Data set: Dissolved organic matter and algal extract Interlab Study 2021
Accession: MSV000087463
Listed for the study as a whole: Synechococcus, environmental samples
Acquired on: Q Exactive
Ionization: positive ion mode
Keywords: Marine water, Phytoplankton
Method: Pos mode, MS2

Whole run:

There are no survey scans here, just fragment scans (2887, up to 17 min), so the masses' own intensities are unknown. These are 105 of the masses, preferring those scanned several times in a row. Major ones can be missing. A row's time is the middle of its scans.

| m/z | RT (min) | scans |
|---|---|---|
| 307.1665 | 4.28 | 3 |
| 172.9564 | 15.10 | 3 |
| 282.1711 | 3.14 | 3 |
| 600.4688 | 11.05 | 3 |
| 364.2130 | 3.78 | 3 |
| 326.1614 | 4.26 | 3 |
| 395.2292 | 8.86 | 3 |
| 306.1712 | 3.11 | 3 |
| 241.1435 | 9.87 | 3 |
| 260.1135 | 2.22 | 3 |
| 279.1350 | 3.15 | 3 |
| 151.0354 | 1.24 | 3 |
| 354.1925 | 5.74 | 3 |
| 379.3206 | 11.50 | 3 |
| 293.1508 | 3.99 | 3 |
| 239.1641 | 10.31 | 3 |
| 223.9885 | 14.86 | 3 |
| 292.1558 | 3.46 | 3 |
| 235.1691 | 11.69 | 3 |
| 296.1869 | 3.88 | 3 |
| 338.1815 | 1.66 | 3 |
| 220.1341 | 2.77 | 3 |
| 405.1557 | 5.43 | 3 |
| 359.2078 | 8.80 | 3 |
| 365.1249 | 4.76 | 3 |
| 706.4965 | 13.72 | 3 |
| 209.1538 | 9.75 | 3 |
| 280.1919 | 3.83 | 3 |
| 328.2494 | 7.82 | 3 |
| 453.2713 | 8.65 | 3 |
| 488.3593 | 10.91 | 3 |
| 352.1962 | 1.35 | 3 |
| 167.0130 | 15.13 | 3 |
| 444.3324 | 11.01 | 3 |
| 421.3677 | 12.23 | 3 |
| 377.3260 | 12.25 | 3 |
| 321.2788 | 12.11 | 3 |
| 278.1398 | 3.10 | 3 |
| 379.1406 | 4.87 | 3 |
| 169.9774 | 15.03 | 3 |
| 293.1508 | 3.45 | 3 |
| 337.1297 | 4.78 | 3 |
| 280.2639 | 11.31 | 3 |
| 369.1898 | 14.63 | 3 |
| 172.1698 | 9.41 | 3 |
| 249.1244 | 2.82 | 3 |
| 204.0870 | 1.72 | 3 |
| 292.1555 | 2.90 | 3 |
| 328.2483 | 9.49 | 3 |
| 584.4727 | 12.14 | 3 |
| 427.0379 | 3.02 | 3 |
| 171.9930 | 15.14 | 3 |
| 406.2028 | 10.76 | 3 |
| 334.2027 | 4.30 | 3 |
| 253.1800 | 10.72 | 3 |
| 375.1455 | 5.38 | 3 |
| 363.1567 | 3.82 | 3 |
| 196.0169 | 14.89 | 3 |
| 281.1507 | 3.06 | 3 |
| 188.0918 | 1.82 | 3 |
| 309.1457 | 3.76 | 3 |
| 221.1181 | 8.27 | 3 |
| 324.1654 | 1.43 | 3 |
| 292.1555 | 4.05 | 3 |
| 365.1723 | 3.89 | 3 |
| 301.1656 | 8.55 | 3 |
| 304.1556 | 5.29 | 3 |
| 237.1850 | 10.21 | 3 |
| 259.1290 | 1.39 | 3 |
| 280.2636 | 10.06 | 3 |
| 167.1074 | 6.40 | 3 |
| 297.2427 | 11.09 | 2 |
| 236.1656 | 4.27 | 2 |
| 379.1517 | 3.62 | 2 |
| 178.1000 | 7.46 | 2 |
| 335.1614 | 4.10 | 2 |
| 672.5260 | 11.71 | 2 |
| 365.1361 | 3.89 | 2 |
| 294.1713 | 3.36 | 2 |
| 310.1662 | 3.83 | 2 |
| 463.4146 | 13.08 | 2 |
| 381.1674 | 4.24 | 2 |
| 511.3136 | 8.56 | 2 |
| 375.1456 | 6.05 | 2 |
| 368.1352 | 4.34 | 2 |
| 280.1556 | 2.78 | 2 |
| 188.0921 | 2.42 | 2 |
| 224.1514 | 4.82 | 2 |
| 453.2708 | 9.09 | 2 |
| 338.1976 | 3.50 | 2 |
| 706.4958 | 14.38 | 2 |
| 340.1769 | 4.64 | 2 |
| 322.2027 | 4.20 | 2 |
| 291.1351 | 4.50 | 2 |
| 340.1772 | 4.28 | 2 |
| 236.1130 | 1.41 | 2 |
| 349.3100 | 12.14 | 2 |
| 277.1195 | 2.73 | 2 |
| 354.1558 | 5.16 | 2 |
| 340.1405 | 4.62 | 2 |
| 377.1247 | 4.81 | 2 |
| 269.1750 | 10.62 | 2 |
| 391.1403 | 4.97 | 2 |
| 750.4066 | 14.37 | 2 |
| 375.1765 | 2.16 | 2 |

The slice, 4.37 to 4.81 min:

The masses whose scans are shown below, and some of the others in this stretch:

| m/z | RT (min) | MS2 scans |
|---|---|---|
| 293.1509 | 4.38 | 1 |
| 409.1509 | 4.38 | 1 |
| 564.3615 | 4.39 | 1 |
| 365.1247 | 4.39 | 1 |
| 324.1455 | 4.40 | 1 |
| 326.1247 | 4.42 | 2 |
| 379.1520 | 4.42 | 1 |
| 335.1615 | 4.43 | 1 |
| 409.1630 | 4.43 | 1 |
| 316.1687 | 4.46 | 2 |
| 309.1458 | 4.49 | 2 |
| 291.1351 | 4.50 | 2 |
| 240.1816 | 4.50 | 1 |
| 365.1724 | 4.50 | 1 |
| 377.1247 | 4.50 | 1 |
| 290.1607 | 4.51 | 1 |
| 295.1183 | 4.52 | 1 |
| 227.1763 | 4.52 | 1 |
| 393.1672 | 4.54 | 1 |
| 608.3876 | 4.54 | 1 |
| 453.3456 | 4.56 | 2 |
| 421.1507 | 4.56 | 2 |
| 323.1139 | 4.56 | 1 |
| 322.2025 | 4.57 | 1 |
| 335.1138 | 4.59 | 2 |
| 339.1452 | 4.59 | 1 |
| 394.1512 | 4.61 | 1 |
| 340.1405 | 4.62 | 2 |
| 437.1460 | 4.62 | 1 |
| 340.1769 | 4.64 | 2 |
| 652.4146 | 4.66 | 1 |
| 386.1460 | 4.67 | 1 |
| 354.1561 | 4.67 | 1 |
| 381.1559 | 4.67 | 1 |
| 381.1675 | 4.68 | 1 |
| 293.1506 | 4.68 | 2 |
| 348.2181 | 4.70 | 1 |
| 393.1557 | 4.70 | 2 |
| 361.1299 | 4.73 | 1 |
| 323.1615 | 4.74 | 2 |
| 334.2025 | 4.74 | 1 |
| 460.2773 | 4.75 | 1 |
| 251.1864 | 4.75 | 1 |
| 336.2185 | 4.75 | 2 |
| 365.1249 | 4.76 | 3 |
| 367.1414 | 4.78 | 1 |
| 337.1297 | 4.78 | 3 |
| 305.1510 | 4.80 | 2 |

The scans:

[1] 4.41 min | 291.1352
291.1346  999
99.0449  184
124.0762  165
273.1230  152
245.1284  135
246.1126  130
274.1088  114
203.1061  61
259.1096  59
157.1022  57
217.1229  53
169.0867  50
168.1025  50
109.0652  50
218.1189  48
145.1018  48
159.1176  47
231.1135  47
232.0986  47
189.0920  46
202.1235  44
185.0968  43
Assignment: Ion formula C15H19N2O4+; adduct and structure open.
Annotated peaks:
- 99.0449 C5H7O2+
- 109.0652 C7H9O+
- 124.0762 C7H10NO+
- 145.1018 C11H13+
- 157.1022 C12H13+
- 159.1176 C12H15+
- 168.1025 C9H14NO2+
- 169.0867 C9H13O3+
- 185.0968 C13H13O+
- 189.0920 C12H13O2+
- 202.1235 C13H16NO+ (C2H3NO3 lost)
- 203.1061 C13H15O2+ (C2H4N2O2 lost)
- 217.1229 C14H17O2+ (CH2N2O2 lost)
- 218.1189 C13H16NO2+ (C2H3NO2 lost)
- 231.1135 C13H15N2O2+ (C2H4O2 lost)
- 232.0986 C13H14NO3+ (C2H5NO lost)
- 245.1284 C14H17N2O2+ (CH2O2 lost)
- 246.1126 C14H16NO3+ (CH3NO lost)
- 259.1096 C14H15N2O3+ (CH4O lost)
- 273.1230 C15H17N2O3+ (H2O lost)
- 274.1088 C15H16NO4+ (NH3 lost)
- 291.1346 C15H19N2O4+ precursor

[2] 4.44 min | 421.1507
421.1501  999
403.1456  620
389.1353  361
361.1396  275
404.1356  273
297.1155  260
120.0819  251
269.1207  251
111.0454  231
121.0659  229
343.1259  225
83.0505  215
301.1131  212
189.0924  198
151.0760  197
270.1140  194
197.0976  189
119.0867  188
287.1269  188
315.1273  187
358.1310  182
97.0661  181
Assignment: Formula candidates: C22H21N4O5+, score 0.09. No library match.

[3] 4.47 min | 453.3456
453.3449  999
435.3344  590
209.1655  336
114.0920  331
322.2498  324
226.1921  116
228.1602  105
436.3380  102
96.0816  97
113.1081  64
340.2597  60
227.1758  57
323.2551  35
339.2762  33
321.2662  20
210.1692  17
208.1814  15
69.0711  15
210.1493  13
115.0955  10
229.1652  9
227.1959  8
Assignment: Ion formula C24H45N4O4+; adduct and structure open. Likely class: Lactams.
Annotated peaks:
- 96.0816 C6H10N+
- 113.1081 C6H13N2+
- 114.0920 C6H12NO+
- 209.1655 C12H21N2O+
- 226.1921 C12H24N3O+
- 227.1758 C12H23N2O2+
- 228.1602 C12H22NO3+
- 322.2498 C18H32N3O2+
- 339.2762 C18H35N4O2+
- 340.2597 C18H34N3O3+
- 435.3344 C24H43N4O3+ (H2O lost)
- 453.3449 C24H45N4O4+ precursor

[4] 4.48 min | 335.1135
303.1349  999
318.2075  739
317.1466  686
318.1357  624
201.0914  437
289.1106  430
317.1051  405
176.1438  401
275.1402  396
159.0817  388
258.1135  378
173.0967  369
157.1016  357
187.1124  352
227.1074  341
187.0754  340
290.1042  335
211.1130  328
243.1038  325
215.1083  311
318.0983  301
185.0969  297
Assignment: Ion formula probably C17H19O7+.
Annotated peaks:
- 157.1016 C12H13+
- 159.0817 C11H11O+
- 173.0967 C12H13O+
- 185.0969 C13H13O+
- 187.0754 C12H11O2+
- 187.1124 C13H15O+
- 201.0914 C13H13O2+
- 211.1130 C15H15O+
- 215.1083 C14H15O2+
- 227.1074 C15H15O2+
- 243.1038 C15H15O3+ (C2H4O4 lost)
- 289.1106 C16H17O5+ (CH2O2 lost)
- 317.1051 C17H17O6+ (H2O lost)
Structure candidates for C17H18O7 [M+H]+, most likely first:
- CC(=O)OC1c2occ(C)c2C2OC(=O)C3(CCC4OC41C)OC23 0.20
- other 0.80

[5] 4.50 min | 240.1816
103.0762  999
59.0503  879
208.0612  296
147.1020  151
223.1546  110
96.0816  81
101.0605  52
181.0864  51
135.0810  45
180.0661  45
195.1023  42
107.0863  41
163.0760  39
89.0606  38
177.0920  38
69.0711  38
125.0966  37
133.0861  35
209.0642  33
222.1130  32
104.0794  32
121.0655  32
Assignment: Likely Tetraglyme, COCCOCCOCCOCCOC (C10H22O5, [M+NH4]+).
Annotated peaks:
- 59.0503 C3H7O+
- 101.0605 C5H9O2+
- 103.0762 C5H11O2+ (piece *CCOCCOC)
- 107.0863 C8H11+
- 147.1020 C7H15O3+ (piece *CCOCCOCCOC)
- 223.1546 C10H23O5+ (NH3 lost)
Structure candidates for C10H22O5 [M+NH4]+, most likely first:
- Tetraglyme, COCCOCCOCCOCCOC 0.88
- other 0.12

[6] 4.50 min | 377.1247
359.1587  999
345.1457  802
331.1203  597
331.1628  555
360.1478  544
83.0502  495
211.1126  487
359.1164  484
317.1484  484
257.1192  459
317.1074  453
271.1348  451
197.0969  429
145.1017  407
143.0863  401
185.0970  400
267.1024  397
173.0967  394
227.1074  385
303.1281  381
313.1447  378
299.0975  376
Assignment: Ion formula probably C19H21O8+.
Annotated peaks:
- 83.0502 C5H7O+
- 143.0863 C11H11+
- 145.1017 C11H13+
- 173.0967 C12H13O+
- 185.0970 C13H13O+
- 197.0969 C14H13O+
- 211.1126 C15H15O+
- 227.1074 C15H15O2+
- 257.1192 C16H17O3+
- 267.1024 C17H15O3+
- 271.1348 C17H19O3+
- 331.1203 C18H19O6+ (CH2O2 lost)
- 359.1164 C19H19O7+ (H2O lost)

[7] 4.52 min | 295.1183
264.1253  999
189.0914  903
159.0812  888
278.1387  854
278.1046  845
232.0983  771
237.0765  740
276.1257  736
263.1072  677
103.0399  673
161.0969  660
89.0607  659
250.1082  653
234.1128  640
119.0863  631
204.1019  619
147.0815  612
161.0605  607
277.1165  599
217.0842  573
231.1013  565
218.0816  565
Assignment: Ion C13H20NaO6+, likely [M+Na]+ of C13H20O6; structure open. This ion alone may not settle the call.
Annotated peaks:
- 89.0607 C4H9O2+
- 103.0399 C4H7O3+
- 119.0863 C9H11+
- 147.0815 C10H11O+
- 159.0812 C11H11O+
- 161.0605 C10H9O2+
- 161.0969 C11H13O+
- 217.0842 C11H14NaO3+ (C2H6O3 lost)
- 231.1013 C12H16NaO3+ (CH2O2 + H2O lost)

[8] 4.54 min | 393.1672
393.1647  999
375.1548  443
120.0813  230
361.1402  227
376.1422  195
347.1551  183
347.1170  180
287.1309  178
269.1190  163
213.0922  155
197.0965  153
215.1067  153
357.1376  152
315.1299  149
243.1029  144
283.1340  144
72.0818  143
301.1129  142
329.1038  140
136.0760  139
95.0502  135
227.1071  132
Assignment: Ion formula probably C19H25N2O7+. A better scan would help confirm this.
Annotated peaks:
- 72.0818 C4H10N+
- 95.0502 C6H7O+
- 120.0813 C8H10N+
- 136.0760 C8H10NO+
- 197.0965 C14H13O+
- 213.0922 C14H13O2+
- 215.1067 C14H15O2+
- 227.1071 C15H15O2+
- 243.1029 C15H15O3+
- 269.1190 C17H17O3+
- 283.1340 C18H19O3+
- 287.1309 C17H19O4+
- 329.1038 C18H17O6+
- 347.1170 C18H19O7+ (CH6N2 lost)
- 361.1402 C18H21N2O6+ (CH4O lost)
- 375.1548 C19H23N2O6+ (H2O lost)
- 376.1422 C19H22NO7+ (NH3 lost)
- 393.1647 C19H25N2O7+ precursor

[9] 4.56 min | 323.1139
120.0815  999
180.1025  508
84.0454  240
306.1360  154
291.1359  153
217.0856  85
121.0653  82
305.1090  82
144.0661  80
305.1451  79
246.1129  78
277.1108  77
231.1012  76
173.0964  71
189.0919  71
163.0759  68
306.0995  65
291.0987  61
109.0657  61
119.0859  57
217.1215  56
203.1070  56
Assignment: By mass alone: 84.0454 C4H6NO+. Formula candidates: C17H15N4O3+, score 0.23. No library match.

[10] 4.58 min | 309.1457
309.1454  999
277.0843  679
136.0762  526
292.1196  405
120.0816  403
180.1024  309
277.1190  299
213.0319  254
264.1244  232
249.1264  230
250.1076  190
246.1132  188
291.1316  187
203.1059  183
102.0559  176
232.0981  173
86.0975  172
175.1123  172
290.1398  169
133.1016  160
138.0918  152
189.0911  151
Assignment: Ion C15H21N2O5+, likely [M+H]+ of C15H20N2O5; structure open.
Annotated peaks:
- 86.0975 C5H12N+
- 102.0559 C4H8NO2+
- 120.0816 C8H10N+
- 136.0762 C8H10NO+
- 138.0918 C8H12NO+
- 175.1123 C12H15O+
- 180.1024 C10H14NO2+
- 189.0911 C12H13O2+
- 232.0981 C13H14NO3+ (C2H7NO2 lost)
- 246.1132 C14H16NO3+ (CH5NO2 lost)
- 249.1264 C13H17N2O3+ (C2H4O2 lost)
- 250.1076 C13H16NO4+ (C2H5NO lost)
- 264.1244 C14H18NO4+ (CH3NO lost)
- 277.1190 C14H17N2O4+ (CH4O lost)
- 292.1196 C15H18NO5+ (NH3 lost)
- 309.1454 C15H21N2O5+ precursor

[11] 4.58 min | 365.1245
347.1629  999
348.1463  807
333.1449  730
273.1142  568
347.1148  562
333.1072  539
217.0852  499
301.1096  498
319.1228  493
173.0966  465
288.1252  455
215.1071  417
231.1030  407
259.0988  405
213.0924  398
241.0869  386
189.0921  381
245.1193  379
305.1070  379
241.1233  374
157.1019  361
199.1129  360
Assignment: Ion C18H21O8+, likely [M+H]+ of C18H20O8; structure open. A better scan would help confirm this.
Annotated peaks:
- 157.1019 C12H13+
- 173.0966 C12H13O+
- 189.0921 C12H13O2+
- 199.1129 C14H15O+
- 213.0924 C14H13O2+
- 215.1071 C14H15O2+
- 217.0852 C13H13O3+
- 231.1030 C14H15O3+
- 241.0869 C15H13O3+
- 241.1233 C16H17O2+
- 245.1193 C15H17O3+
- 259.0988 C15H15O4+
- 273.1142 C16H17O4+ (C2H4O4 lost)
- 301.1096 C17H17O5+ (CH2O2 + H2O lost)
- 319.1228 C17H19O6+ (CH2O2 lost)
- 347.1148 C18H19O7+ (H2O lost)

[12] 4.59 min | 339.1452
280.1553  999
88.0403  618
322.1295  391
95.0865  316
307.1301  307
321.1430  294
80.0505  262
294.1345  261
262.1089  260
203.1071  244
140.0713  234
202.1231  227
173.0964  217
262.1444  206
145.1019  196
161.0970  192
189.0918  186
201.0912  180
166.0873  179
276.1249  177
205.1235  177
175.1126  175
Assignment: By mass alone: 95.0865 C7H11+, 88.0403 C3H6NO2+, 80.0505 C5H6N+. No confident formula. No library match.

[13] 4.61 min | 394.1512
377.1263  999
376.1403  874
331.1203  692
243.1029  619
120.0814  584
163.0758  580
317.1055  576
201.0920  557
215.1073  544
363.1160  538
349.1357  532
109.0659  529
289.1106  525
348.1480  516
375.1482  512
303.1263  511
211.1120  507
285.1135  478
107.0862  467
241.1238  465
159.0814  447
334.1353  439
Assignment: Ion formula probably C19H24NO8+.
Annotated peaks:
- 107.0862 C8H11+
- 109.0659 C7H9O+
- 120.0814 C8H10N+
- 159.0814 C11H11O+
- 163.0758 C10H11O2+
- 201.0920 C13H13O2+
- 211.1120 C15H15O+
- 215.1073 C14H15O2+
- 241.1238 C16H17O2+
- 243.1029 C15H15O3+
- 285.1135 C17H17O4+
- 289.1106 C16H17O5+
- 303.1263 C17H19O5+ (C2H5NO3 lost)
- 317.1055 C17H17O6+ (C2H7NO2 lost)
- 331.1203 C18H19O6+ (CH5NO2 lost)
- 348.1480 C18H22NO6+ (CH2O2 lost)
- 376.1403 C19H22NO7+ (H2O lost)
- 377.1263 C19H21O8+ (NH3 lost)

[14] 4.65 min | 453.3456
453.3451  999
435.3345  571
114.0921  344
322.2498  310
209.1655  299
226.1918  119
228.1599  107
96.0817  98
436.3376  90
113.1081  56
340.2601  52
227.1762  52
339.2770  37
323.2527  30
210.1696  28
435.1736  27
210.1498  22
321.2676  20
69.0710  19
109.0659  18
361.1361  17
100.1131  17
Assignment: Ion formula C24H45N4O4+; adduct and structure open. Likely class: Lactams.
Annotated peaks:
- 96.0817 C6H10N+
- 113.1081 C6H13N2+
- 114.0921 C6H12NO+
- 209.1655 C12H21N2O+
- 226.1918 C12H24N3O+
- 227.1762 C12H23N2O2+
- 228.1599 C12H22NO3+
- 322.2498 C18H32N3O2+
- 340.2601 C18H34N3O3+
- 435.3345 C24H43N4O3+ (H2O lost)
- 453.3451 C24H45N4O4+ precursor

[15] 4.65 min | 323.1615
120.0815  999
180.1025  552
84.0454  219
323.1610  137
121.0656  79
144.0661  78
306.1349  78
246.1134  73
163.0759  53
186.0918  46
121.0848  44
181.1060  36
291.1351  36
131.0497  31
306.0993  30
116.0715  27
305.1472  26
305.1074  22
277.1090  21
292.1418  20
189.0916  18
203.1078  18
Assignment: Ion C16H23N2O5+, likely [M+H]+ of C16H22N2O5; structure open. Likely class: Carboxylic acids and derivatives.
Annotated peaks:
- 84.0454 C4H6NO+
- 120.0815 C8H10N+
- 121.0656 C8H9O+
- 144.0661 C6H10NO3+
- 163.0759 C10H11O2+
- 180.1025 C10H14NO2+
- 186.0918 C12H12NO+
- 246.1134 C14H16NO3+ (C2H7NO2 lost)
- 306.1349 C16H20NO5+ (NH3 lost)
- 323.1610 C16H23N2O5+ precursor
Structure candidates for C16H22N2O5 [M+H]+, most likely first:
- COC(=O)C(N)CCC(=O)NC(Cc1ccccc1)C(=O)OC (in silico) 0.19
- other 0.81

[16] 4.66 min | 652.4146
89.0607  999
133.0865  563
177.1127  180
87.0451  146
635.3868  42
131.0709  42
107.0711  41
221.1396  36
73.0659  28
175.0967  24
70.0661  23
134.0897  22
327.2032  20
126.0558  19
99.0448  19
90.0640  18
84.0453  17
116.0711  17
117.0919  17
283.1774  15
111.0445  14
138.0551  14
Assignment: Tentative: HO-PEG14-OH (C28H58O15, [M+NH4]+), C(COCCOCCOCCOCCOCCOCCOCCOCCOCCOCCOCCO)OCCOCCO, or a close isomer.
Annotated peaks:
- 73.0659 C4H9O+
- 87.0451 C4H7O2+
- 89.0607 C4H9O2+
- 117.0919 C6H13O2+
- 131.0709 C6H11O3+
- 175.0967 C8H15O4+
- 177.1127 C8H17O4+
- 221.1396 C10H21O5+
- 635.3868 C28H59O15+ (NH3 lost)

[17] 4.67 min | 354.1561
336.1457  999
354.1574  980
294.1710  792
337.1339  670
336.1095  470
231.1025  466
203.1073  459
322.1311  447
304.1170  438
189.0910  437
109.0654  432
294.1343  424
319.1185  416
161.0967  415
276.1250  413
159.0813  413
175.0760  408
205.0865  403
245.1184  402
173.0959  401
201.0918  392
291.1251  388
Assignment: Ion formula C17H24NO7+; adduct and structure open.
Annotated peaks:
- 109.0654 C7H9O+
- 159.0813 C11H11O+
- 161.0967 C11H13O+
- 173.0959 C12H13O+
- 175.0760 C11H11O2+
- 189.0910 C12H13O2+
- 201.0918 C13H13O2+
- 203.1073 C13H15O2+
- 205.0865 C12H13O3+
- 231.1025 C14H15O3+
- 245.1184 C15H17O3+
- 276.1250 C15H18NO4+ (C2H6O3 lost)
- 291.1251 C16H19O5+ (CH5NO2 lost)
- 294.1343 C15H20NO5+ (C2H4O2 lost)
- 304.1170 C16H18NO5+
- 319.1185 C17H19O6+ (H2O + NH3 lost)
- 322.1311 C16H20NO6+ (CH4O lost)
- 336.1457 C17H22NO6+ (H2O lost)
- 354.1574 C17H24NO7+ precursor

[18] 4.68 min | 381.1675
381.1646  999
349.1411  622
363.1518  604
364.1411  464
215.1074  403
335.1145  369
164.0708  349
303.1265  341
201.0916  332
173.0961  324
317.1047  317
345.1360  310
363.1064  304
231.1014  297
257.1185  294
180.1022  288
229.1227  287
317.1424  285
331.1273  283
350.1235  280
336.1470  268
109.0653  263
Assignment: Ion formula C18H25N2O7+; adduct and structure open. This ion alone may not settle the call.
Annotated peaks:
- 109.0653 C7H9O+
- 164.0708 C9H10NO2+
- 173.0961 C12H13O+
- 180.1022 C10H14NO2+
- 201.0916 C13H13O2+
- 215.1074 C14H15O2+
- 229.1227 C15H17O2+
- 231.1014 C14H15O3+
- 257.1185 C16H17O3+
- 303.1265 C17H19O5+ (CH6N2O2 lost)
- 317.1047 C17H17O6+
- 331.1273 C17H19N2O5+
- 335.1145 C17H19O7+ (CH6N2 lost)
- 336.1470 C17H22NO6+ (CH3NO lost)
- 349.1411 C17H21N2O6+ (CH4O lost)
- 350.1235 C17H20NO7+ (CH5N lost)
- 364.1411 C18H22NO7+ (NH3 lost)
- 381.1646 C18H25N2O7+ precursor

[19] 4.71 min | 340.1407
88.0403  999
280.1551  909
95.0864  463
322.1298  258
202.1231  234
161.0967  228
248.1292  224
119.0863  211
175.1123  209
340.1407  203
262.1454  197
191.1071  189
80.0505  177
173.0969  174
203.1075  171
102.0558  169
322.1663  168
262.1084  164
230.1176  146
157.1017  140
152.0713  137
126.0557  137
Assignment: Ion formula C16H22NO7+; adduct and structure open.
Annotated peaks:
- 80.0505 C5H6N+
- 88.0403 C3H6NO2+
- 95.0864 C7H11+
- 102.0558 C4H8NO2+
- 119.0863 C9H11+
- 126.0557 C6H8NO2+
- 152.0713 C8H10NO2+
- 157.1017 C12H13+
- 161.0967 C11H13O+
- 173.0969 C12H13O+
- 175.1123 C12H15O+
- 191.1071 C12H15O2+
- 202.1231 C13H16NO+
- 203.1075 C13H15O2+
- 230.1176 C14H16NO2+
- 248.1292 C14H18NO3+ (C2H4O4 lost)
- 262.1084 C14H16NO4+ (C2H6O3 lost)
- 262.1454 C15H20NO3+ (CH2O4 lost)
- 322.1298 C16H20NO6+ (H2O lost)
- 340.1407 C16H22NO7+ precursor

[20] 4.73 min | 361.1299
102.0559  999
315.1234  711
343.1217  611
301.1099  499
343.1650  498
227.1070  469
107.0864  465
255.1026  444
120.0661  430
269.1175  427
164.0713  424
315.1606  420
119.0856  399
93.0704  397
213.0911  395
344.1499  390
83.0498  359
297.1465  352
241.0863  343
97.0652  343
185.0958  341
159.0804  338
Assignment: Ion formula probably C19H21O7+.
Annotated peaks:
- 83.0498 C5H7O+
- 93.0704 C7H9+
- 97.0652 C6H9O+
- 107.0864 C8H11+
- 119.0856 C9H11+
- 159.0804 C11H11O+
- 185.0958 C13H13O+
- 213.0911 C14H13O2+
- 227.1070 C15H15O2+
- 241.0863 C15H13O3+
- 255.1026 C16H15O3+
- 269.1175 C17H17O3+ (C2H4O4 lost)
- 301.1099 C17H17O5+ (C2H4O2 lost)
- 315.1234 C18H19O5+ (CH2O2 lost)
- 343.1217 C19H19O6+ (H2O lost)

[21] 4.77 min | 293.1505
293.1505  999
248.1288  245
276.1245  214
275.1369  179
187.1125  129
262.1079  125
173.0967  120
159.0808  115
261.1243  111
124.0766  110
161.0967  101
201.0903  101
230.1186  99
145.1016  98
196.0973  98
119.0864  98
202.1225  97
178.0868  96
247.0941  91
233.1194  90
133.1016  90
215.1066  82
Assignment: Ion formula probably C15H21N2O4+. A better scan would help confirm this.
Annotated peaks:
- 119.0864 C9H11+
- 124.0766 C7H10NO+
- 145.1016 C11H13+
- 159.0808 C11H11O+
- 161.0967 C11H13O+
- 173.0967 C12H13O+
- 178.0868 C10H12NO2+
- 187.1125 C13H15O+
- 196.0973 C10H14NO3+ (C5H7NO lost)
- 202.1225 C13H16NO+ (C2H5NO3 lost)
- 215.1066 C14H15O2+ (CH6N2O2 lost)
- 230.1186 C14H16NO2+ (CH5NO2 lost)
- 233.1194 C14H17O3+ (CH4N2O lost)
- 248.1288 C14H18NO3+ (CH3NO lost)
- 261.1243 C14H17N2O3+ (CH4O lost)
- 262.1079 C14H16NO4+ (CH5N lost)
- 276.1245 C15H18NO4+ (NH3 lost)
- 293.1505 C15H21N2O4+ precursor

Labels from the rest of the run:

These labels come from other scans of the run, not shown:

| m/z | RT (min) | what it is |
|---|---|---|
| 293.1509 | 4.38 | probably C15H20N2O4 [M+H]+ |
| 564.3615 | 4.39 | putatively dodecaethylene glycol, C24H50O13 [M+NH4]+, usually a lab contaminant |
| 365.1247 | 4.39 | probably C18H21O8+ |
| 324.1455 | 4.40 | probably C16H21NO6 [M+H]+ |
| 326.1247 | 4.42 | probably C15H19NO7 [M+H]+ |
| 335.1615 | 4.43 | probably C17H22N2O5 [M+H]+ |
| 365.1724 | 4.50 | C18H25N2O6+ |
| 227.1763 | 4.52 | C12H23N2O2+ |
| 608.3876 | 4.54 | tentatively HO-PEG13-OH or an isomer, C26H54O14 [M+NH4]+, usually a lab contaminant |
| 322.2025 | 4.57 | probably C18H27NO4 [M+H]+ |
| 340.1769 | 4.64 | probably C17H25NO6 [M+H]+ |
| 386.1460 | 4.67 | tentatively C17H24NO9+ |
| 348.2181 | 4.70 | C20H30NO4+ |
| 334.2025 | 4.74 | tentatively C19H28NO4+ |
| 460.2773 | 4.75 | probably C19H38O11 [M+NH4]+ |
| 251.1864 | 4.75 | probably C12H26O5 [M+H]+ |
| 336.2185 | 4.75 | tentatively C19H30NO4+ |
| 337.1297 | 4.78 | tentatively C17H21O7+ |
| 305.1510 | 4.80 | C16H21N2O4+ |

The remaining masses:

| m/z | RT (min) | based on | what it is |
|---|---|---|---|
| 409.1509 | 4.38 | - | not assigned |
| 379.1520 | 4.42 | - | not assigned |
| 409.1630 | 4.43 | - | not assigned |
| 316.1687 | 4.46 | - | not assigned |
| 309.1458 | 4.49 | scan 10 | probably C15H20N2O5 [M+H]+ |
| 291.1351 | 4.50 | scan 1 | C15H19N2O4+ |
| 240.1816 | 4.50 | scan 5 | likely Tetraglyme, C10H22O5 [M+NH4]+, usually a lab contaminant |
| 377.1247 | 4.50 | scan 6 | tentatively C19H21O8+ |
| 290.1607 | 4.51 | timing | probably [M+NH4]+ of the molecule that gives 295.1183 (C13H20O6) |
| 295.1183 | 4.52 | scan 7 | probably C13H20O6 [M+Na]+ |
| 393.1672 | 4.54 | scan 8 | tentatively C19H25N2O7+ |
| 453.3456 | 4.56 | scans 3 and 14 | C24H45N4O4+ |
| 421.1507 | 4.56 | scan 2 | not assigned |
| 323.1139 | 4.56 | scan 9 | not assigned |
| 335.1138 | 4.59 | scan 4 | tentatively C17H19O7+ |
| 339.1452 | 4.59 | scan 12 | not assigned |
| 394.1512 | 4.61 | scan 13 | tentatively C19H24NO8+ |
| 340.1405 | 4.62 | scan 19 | C16H22NO7+ |
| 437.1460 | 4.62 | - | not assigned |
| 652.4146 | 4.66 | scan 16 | tentatively HO-PEG14-OH or an isomer, C28H58O15 [M+NH4]+, usually a lab contaminant |
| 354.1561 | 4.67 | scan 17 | C17H24NO7+ |
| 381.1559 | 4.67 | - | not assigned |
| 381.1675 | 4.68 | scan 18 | probably C18H25N2O7+ |
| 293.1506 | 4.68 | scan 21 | tentatively C15H21N2O4+ |
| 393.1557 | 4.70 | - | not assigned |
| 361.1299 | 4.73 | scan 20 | tentatively C19H21O7+ |
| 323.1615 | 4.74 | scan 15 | probably C16H22N2O5 [M+H]+ |
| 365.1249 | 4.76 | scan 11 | probably C18H20O8 [M+H]+ |
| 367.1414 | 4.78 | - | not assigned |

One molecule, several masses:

- At 4.52 min, 2 masses probably come from one molecule, C13H20O6: 295.1183 [M+Na]+ and 290.1607 [M+NH4]+.